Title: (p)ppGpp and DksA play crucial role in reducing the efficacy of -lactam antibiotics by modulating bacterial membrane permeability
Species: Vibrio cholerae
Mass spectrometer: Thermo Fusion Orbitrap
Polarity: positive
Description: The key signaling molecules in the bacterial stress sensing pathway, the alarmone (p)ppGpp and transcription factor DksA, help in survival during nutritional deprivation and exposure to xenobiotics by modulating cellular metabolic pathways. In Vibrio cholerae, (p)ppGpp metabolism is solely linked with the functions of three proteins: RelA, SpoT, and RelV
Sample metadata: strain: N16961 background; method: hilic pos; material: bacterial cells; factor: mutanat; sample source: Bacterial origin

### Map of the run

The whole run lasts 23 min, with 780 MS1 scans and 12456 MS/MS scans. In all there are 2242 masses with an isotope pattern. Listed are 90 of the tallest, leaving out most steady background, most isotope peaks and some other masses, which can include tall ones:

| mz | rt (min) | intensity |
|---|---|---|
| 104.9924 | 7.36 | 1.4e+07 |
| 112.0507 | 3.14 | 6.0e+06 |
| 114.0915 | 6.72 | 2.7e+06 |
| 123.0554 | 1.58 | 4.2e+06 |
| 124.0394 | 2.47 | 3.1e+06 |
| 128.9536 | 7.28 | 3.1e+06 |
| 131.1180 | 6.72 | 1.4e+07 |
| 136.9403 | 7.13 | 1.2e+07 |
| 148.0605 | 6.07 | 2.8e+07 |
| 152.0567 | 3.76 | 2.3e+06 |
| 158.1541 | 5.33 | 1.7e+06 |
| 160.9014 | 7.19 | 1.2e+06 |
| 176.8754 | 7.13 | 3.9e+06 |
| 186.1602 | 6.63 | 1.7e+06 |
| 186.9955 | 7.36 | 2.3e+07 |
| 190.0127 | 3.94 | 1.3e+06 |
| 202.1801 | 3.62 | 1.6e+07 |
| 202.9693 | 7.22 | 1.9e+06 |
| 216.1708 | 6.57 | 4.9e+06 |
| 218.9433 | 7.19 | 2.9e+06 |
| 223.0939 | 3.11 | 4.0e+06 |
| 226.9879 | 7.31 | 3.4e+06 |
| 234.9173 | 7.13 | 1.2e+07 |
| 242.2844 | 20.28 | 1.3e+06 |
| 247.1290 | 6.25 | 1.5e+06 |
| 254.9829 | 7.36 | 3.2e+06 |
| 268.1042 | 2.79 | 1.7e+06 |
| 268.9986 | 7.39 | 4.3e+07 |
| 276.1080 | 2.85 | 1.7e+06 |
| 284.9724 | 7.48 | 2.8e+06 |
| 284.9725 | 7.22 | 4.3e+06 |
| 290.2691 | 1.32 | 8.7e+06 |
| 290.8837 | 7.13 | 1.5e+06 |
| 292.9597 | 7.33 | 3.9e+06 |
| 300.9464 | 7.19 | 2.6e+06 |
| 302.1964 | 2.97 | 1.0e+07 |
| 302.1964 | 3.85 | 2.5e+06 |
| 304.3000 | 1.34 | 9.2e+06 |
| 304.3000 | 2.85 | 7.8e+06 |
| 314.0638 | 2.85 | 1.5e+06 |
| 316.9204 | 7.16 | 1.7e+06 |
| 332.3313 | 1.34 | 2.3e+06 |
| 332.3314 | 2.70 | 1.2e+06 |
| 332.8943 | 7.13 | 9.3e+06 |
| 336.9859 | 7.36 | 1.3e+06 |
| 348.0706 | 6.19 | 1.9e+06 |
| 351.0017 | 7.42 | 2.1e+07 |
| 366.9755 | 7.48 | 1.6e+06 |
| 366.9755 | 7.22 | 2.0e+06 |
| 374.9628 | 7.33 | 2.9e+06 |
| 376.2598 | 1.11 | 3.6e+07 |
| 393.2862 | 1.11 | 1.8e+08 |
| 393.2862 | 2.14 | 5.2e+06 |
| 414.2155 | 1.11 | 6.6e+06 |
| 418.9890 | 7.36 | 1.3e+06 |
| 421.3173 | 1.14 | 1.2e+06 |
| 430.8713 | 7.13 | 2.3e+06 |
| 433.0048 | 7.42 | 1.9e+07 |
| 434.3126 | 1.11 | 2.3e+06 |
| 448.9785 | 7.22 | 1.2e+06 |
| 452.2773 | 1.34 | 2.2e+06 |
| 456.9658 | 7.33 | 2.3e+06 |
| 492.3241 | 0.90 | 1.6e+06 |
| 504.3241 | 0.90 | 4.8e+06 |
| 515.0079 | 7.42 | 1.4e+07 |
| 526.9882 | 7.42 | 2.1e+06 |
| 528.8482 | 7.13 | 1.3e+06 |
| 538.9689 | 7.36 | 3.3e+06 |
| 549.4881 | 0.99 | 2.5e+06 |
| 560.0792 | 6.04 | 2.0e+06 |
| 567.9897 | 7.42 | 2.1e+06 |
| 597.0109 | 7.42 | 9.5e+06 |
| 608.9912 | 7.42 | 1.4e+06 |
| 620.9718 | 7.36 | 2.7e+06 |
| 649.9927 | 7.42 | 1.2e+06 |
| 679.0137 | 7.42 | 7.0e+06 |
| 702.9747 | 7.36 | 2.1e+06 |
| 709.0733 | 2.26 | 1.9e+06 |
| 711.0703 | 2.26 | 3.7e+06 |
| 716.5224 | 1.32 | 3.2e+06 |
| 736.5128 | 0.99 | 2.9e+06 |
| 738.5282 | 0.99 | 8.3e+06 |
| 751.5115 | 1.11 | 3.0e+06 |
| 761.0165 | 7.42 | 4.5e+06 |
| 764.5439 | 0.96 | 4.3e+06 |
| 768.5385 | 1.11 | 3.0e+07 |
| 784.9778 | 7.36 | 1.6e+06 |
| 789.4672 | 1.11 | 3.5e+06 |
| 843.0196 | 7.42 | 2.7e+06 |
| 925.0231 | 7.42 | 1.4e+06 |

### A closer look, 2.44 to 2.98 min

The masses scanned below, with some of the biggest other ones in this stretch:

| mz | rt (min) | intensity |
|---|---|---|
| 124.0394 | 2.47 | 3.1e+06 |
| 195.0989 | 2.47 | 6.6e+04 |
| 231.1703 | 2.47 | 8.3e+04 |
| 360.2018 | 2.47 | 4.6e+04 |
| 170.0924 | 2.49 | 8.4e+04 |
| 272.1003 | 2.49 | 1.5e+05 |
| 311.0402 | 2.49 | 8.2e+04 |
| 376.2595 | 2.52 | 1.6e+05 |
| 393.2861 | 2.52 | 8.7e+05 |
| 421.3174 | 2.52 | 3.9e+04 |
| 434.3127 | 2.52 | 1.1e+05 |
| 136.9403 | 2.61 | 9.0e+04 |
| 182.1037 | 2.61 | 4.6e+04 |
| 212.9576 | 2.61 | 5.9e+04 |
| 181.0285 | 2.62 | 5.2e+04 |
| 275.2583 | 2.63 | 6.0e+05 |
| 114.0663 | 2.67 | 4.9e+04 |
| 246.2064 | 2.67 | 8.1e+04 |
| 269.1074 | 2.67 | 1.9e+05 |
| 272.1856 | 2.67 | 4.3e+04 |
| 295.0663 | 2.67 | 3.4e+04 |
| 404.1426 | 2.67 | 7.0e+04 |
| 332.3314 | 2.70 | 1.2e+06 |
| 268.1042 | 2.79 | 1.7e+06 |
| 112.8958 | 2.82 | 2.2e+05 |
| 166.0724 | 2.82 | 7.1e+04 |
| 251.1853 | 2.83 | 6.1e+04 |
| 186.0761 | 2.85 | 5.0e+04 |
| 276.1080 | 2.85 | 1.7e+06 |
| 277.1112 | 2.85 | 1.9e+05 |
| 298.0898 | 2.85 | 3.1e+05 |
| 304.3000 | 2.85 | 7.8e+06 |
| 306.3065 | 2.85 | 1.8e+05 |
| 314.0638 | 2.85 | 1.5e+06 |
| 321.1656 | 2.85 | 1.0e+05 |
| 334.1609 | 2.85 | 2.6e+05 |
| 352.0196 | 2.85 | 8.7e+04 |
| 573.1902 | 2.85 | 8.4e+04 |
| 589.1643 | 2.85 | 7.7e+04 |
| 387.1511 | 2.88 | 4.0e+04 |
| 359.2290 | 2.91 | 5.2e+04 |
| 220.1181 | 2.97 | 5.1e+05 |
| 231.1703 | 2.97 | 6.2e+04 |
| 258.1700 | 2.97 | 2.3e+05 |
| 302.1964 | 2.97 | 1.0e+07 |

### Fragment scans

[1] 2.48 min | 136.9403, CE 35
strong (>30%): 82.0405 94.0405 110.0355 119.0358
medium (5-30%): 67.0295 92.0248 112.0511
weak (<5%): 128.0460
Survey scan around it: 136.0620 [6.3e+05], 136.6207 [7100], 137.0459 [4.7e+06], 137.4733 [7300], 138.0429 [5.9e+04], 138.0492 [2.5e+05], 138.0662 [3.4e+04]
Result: Not annotated. The spectrum may be mixed.

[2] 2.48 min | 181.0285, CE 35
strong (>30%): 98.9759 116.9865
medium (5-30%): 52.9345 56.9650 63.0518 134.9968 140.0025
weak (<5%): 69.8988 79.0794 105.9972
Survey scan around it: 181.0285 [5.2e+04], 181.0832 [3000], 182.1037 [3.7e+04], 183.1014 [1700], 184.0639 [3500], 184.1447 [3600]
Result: Likely inorganic or metal-containing ion. Confidence 0.80.

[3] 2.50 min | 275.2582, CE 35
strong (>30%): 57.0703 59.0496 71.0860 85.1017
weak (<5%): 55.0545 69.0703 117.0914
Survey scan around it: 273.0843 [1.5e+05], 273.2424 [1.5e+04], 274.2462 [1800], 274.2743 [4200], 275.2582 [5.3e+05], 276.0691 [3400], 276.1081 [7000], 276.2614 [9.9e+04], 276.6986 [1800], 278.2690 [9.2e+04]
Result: C16H35O3+; most likely C16H34O3 as [M+H]+. No structure assigned. Confidence 0.98.
Chance of each structure for C16H34O3 [M+H]+: 1-(1-decoxypropan-2-yloxy)propan-2-ol, CCCCCCCCCCOCC(C)OCC(C)O (11%); CC(C)CCCC(C)CCOCC(C)OCC(C)O (in silico) (8%); other (81%)
Annotated peaks: 57.0703: C4H9+; 59.0496: C3H7O+; 71.0860: C5H11+; 85.1017: C6H13+; 117.0914: C6H13O2+

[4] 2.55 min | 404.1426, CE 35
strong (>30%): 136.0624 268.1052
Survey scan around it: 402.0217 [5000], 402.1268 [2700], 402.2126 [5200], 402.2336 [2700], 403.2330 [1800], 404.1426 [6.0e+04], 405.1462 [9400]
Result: No confident match or formula.

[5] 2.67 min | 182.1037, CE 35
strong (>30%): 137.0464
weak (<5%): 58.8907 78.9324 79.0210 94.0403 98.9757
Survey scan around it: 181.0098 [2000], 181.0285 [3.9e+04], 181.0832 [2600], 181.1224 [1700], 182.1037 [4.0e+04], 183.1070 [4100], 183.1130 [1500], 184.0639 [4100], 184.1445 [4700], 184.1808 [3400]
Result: The ion is C7H12N5O+. Confidence 0.92.
Annotated peaks: 137.0464: C5H5N4O+

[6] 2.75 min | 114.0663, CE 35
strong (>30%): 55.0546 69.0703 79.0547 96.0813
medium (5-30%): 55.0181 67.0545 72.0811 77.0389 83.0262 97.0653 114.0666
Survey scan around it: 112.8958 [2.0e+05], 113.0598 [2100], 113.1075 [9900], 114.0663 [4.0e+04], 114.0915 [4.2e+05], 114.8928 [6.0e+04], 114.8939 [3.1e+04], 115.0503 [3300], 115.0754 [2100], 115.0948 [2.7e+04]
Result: The ion is C4H8N3O+. The spectrum may be mixed.

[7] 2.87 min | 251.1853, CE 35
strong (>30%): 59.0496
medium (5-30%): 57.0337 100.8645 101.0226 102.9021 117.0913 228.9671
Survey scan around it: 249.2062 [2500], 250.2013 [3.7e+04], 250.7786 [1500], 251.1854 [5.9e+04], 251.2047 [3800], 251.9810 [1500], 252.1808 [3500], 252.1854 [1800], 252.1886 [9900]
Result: [M+H]+ of C12H26O5; a weak lead is Tetrapropylene glycol, CC(O)COC(C)COC(C)COC(C)CO or something close to it. Confidence 0.51. Class: Organooxygen compounds.
Chance of each structure for C12H26O5 [M+H]+: Tetrapropylene glycol, CC(O)COC(C)COC(C)COC(C)CO (38%); CC(O)COCC(C)OC(C)COCC(C)O (7%); 1-[2-[2-(2-hydroxypropoxy)propoxy]propoxy]propan-2-ol, CC(O)COCC(C)OCC(C)OCC(C)O (6%); 3-[3-[3-(3-hydroxypropoxy)propoxy]propoxy]propan-1-ol, OCCCOCCCOCCCOCCCO (4%); other (45%)
Annotated peaks: 57.0337: C3H5O+; 59.0496: C3H7O+; 117.0913: C6H13O2+

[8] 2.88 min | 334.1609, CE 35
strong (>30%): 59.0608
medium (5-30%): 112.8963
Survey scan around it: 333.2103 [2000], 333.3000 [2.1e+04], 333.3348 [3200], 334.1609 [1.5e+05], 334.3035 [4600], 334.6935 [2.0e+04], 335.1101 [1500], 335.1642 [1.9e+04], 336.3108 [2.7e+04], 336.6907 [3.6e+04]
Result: Ranked ion formulas (unconfirmed): C13H24N3O7+ 0.15.

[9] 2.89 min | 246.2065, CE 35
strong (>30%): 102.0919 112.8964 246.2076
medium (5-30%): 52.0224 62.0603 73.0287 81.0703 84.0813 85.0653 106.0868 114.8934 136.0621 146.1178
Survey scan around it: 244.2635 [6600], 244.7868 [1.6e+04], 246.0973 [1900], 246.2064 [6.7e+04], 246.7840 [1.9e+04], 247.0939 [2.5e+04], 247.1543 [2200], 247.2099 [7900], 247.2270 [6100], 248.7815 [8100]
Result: C13H28NO3+; most likely C13H27NO3 as [M+H]+. No structure assigned. Confidence 0.88.
Chance of each structure for C13H27NO3 [M+H]+: CC1(C)CC(O)CC(C)(C)N1CCOCCO (in silico) (14%); CC1(C)CC(OCCO)CC(C)(C)N1CCO (6%); CC1(C)CC(O)CC(C)(C)N1C(C)(O)CCO (4%); other (76%)
Annotated peaks: 62.0603: C2H8NO+; 73.0287: C3H5O2+; 81.0703: C6H9+; 84.0813: C5H10N+; 85.0653: C5H9O+; 102.0919: C5H12NO+; 106.0868: C4H12NO2+; 146.1178: C7H16NO2+; 246.2076: C13H28NO3+ (precursor)

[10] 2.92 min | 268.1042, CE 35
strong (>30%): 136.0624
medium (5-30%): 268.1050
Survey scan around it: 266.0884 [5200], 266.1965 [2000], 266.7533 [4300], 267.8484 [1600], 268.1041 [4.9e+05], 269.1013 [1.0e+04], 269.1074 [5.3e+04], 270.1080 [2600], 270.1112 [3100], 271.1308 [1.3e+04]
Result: The ion is C10H14N5O4+. A better scan would help confirm this. Confidence 0.95.
Chance of each structure for C10H13N5O4 [M+H]+: Adenosine, Nc1ncnc2c1ncn2C1OC(CO)C(O)C1O (31%); 2-(hydroxymethyl)-5-(2-imino-1H-purin-9-yl)oxolane-3,4-diol, N=c1nc2c(c[nH]1)ncn2C1OC(CO)C(O)C1O (6%); other (63%)
Annotated peaks: 136.0624: C5H6N5+; 268.1050: C10H14N5O4+ (precursor)

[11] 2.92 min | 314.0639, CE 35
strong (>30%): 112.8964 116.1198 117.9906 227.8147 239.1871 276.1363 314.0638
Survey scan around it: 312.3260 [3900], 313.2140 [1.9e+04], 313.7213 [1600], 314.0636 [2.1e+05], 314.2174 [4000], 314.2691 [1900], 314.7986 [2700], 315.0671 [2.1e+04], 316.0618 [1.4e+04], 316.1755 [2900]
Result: The ion is C11H17KNO7+. Another ion of the same compound would help confirm this.

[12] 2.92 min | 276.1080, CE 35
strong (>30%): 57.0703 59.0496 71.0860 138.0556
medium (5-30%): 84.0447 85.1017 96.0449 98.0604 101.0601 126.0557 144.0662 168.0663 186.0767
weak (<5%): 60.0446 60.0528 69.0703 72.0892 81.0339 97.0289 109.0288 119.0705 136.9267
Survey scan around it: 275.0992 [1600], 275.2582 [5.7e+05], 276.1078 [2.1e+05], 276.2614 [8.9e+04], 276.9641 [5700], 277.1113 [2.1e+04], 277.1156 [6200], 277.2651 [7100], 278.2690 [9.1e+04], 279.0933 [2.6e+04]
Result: Elutes with scan 11, and the two masses fit one molecule, C11H17NO7, as [M+K]+ there and [M+H]+ here. Going by this scan only: Likely N-Acetylmuramic Acid, CC(=O)NC1C(O)OC(CO)C(O)C1OC(C)C(=O)O (C11H19NO8, [M+H-H2O]+). Confidence 0.80. Class: Organooxygen compounds.
Chance of each structure: N-Acetylmuramic Acid, CC(=O)NC1C(O)OC(CO)C(O)C1OC(C)C(=O)O as [M+H-H2O]+ (87%); CC(=O)NC1C2COC(O2)C(O)C1OC(C)C(=O)O as [M+H]+ (3%); other (10%)
Annotated peaks: 57.0703: C4H9+; 59.0496: C3H7O+; 71.0860: C5H11+; 84.0447: C4H6NO+; 85.1017: C6H13+; 96.0449: C5H6NO+; 97.0289: C5H5O2+; 98.0604: C5H8NO+; 101.0601: C5H9O2+; 109.0288: C6H5O2+; 126.0557: C6H8NO2+; 138.0556: C7H8NO2+; 144.0662: C6H10NO3+; 168.0663: C8H10NO3+; 186.0767: C8H12NO4+

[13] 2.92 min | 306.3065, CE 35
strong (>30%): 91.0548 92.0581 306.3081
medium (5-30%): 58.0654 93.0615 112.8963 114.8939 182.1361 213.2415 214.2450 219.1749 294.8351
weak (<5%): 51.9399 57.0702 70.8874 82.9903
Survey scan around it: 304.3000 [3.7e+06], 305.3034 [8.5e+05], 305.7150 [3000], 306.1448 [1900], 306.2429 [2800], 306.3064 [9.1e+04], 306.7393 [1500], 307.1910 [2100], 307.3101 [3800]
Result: Tentative composition C21H38N+. What was isolated is the M+2 isotope of that ion.

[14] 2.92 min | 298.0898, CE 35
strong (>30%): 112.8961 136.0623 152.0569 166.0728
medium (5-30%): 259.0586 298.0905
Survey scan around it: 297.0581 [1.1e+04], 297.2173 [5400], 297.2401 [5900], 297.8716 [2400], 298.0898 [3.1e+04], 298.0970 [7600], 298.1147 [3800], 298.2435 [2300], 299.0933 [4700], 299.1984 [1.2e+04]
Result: Comes out with scan 11, and together they fit one molecule, C11H17NO7, as [M+K]+ there and [M+Na]+ here. The ion is then C11H17NNaO7+.

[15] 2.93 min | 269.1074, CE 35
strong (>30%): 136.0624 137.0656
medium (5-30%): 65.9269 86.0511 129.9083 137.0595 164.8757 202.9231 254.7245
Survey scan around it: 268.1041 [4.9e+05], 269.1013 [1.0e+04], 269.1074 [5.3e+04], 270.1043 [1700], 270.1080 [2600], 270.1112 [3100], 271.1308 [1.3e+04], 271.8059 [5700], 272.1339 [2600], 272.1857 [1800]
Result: The ion is C10H14N5O4+. What was isolated is the M+1 isotope of that ion.

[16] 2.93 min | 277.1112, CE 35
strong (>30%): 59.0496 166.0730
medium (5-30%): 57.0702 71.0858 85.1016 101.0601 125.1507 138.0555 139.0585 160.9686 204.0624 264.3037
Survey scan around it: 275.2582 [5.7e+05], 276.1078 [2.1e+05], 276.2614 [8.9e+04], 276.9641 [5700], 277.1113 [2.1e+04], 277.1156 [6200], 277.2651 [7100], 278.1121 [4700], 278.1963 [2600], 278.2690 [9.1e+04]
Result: The ion is C11H18NO7+. Confidence 0.98. Class: Organooxygen compounds. What was isolated is the M+1 isotope of that ion.

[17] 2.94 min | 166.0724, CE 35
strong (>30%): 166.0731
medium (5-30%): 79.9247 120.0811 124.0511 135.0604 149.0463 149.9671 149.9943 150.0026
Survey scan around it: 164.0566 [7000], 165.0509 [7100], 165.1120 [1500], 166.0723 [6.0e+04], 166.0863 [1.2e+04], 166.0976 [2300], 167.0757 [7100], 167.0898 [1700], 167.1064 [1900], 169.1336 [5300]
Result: [M+H]+ of C6H7N5O; best candidate, uncertain: 7-MeG, Cn1cnc2nc(N)nc(O)c21.

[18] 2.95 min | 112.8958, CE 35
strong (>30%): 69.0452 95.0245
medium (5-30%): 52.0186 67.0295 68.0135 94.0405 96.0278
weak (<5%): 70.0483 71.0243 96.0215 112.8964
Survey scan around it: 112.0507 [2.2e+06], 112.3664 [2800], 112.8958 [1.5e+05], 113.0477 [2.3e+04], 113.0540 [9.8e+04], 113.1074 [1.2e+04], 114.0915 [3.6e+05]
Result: No confident match or formula.

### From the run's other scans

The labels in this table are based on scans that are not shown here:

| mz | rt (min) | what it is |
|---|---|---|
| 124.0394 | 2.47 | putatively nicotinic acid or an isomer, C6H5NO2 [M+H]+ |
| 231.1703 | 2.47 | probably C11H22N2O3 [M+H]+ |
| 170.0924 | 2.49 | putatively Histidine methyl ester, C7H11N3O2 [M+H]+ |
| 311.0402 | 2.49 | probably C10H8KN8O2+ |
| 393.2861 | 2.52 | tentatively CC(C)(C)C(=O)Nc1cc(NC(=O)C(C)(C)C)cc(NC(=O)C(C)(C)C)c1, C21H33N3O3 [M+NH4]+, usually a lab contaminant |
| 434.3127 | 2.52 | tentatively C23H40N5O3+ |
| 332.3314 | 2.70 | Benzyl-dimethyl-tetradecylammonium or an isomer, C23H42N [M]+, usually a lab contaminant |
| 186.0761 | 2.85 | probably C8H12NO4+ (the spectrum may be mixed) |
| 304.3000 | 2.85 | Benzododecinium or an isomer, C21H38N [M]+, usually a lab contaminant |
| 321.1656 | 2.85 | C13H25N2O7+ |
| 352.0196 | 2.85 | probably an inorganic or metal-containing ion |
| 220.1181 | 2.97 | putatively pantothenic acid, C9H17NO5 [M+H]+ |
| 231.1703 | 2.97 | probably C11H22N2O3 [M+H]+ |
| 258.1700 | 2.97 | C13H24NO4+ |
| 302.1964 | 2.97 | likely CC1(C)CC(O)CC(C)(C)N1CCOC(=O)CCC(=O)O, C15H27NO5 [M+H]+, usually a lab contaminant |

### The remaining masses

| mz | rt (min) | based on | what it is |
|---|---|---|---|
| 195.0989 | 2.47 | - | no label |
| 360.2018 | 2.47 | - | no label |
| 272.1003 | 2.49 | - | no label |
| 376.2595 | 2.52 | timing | probably [M+H]+ of the molecule that gives 393.2861 (C21H33N3O3), usually a lab contaminant |
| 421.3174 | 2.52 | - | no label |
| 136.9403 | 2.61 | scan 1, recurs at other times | no label (perhaps background, or a peak's tail) |
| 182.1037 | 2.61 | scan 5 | C7H12N5O+ |
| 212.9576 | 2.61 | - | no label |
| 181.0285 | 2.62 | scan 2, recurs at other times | probably an inorganic or metal-containing ion (perhaps background, or a peak's tail) |
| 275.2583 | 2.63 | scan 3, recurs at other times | probably C16H34O3 [M+H]+ (perhaps background, or a peak's tail) |
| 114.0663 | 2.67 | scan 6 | probably C4H8N3O+ (the spectrum may be mixed) |
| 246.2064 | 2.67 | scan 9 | probably C13H27NO3 [M+H]+ |
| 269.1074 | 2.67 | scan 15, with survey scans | probably an isotope peak of 268.1042 |
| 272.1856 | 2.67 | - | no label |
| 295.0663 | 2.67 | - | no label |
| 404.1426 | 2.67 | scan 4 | no label |
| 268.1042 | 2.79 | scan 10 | probably C10H14N5O4+ |
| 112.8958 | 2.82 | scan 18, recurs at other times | no label (perhaps background, or a peak's tail) |
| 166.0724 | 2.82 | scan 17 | tentatively 7-MeG, C6H7N5O [M+H]+ |
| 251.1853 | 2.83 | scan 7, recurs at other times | tentatively Tetrapropylene glycol or an isomer, C12H26O5 [M+H]+, usually a lab contaminant (perhaps background, or a peak's tail) |
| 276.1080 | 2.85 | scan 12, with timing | likely N-Acetylmuramic Acid, C11H19NO8 [M+H-H2O]+, though it may just be [M+H]+ of the molecule that gives 314.0638 (C11H17NO7) |
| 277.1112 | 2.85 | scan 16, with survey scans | probably an isotope peak of 276.1080 |
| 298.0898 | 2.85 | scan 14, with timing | probably [M+Na]+ of the molecule that gives 314.0638 (C11H17NO7) |
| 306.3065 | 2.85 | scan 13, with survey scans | probably an isotope peak of 304.3000 |
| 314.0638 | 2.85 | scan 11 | probably C11H17KNO7+, which with 298.0898, 573.1902 and 589.1643 fits [M+K]+ of C11H17NO7 |
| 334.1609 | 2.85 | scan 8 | no label |
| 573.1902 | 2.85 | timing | probably [2M+Na]+ of the molecule that gives 314.0638 (C11H17NO7) |
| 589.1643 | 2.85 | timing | probably [2M+K]+ of the molecule that gives 314.0638 (C11H17NO7) |
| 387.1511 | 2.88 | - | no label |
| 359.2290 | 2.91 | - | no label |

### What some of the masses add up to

- At 2.52 min, 2 masses probably come from one molecule, tentatively CC(C)(C)C(=O)Nc1cc(NC(=O)C(C)(C)C)cc(NC(=O)C(C)(C)C)c1 (C21H33N3O3), usually a lab contaminant: 393.2861 [M+NH4]+ and 376.2595 [M+H]+.
- At 2.85 min, 4 masses probably come from one molecule, C11H17NO7: 314.0638 [M+K]+, 298.0898 [M+Na]+, 573.1902 [2M+Na]+ and 589.1643 [2M+K]+.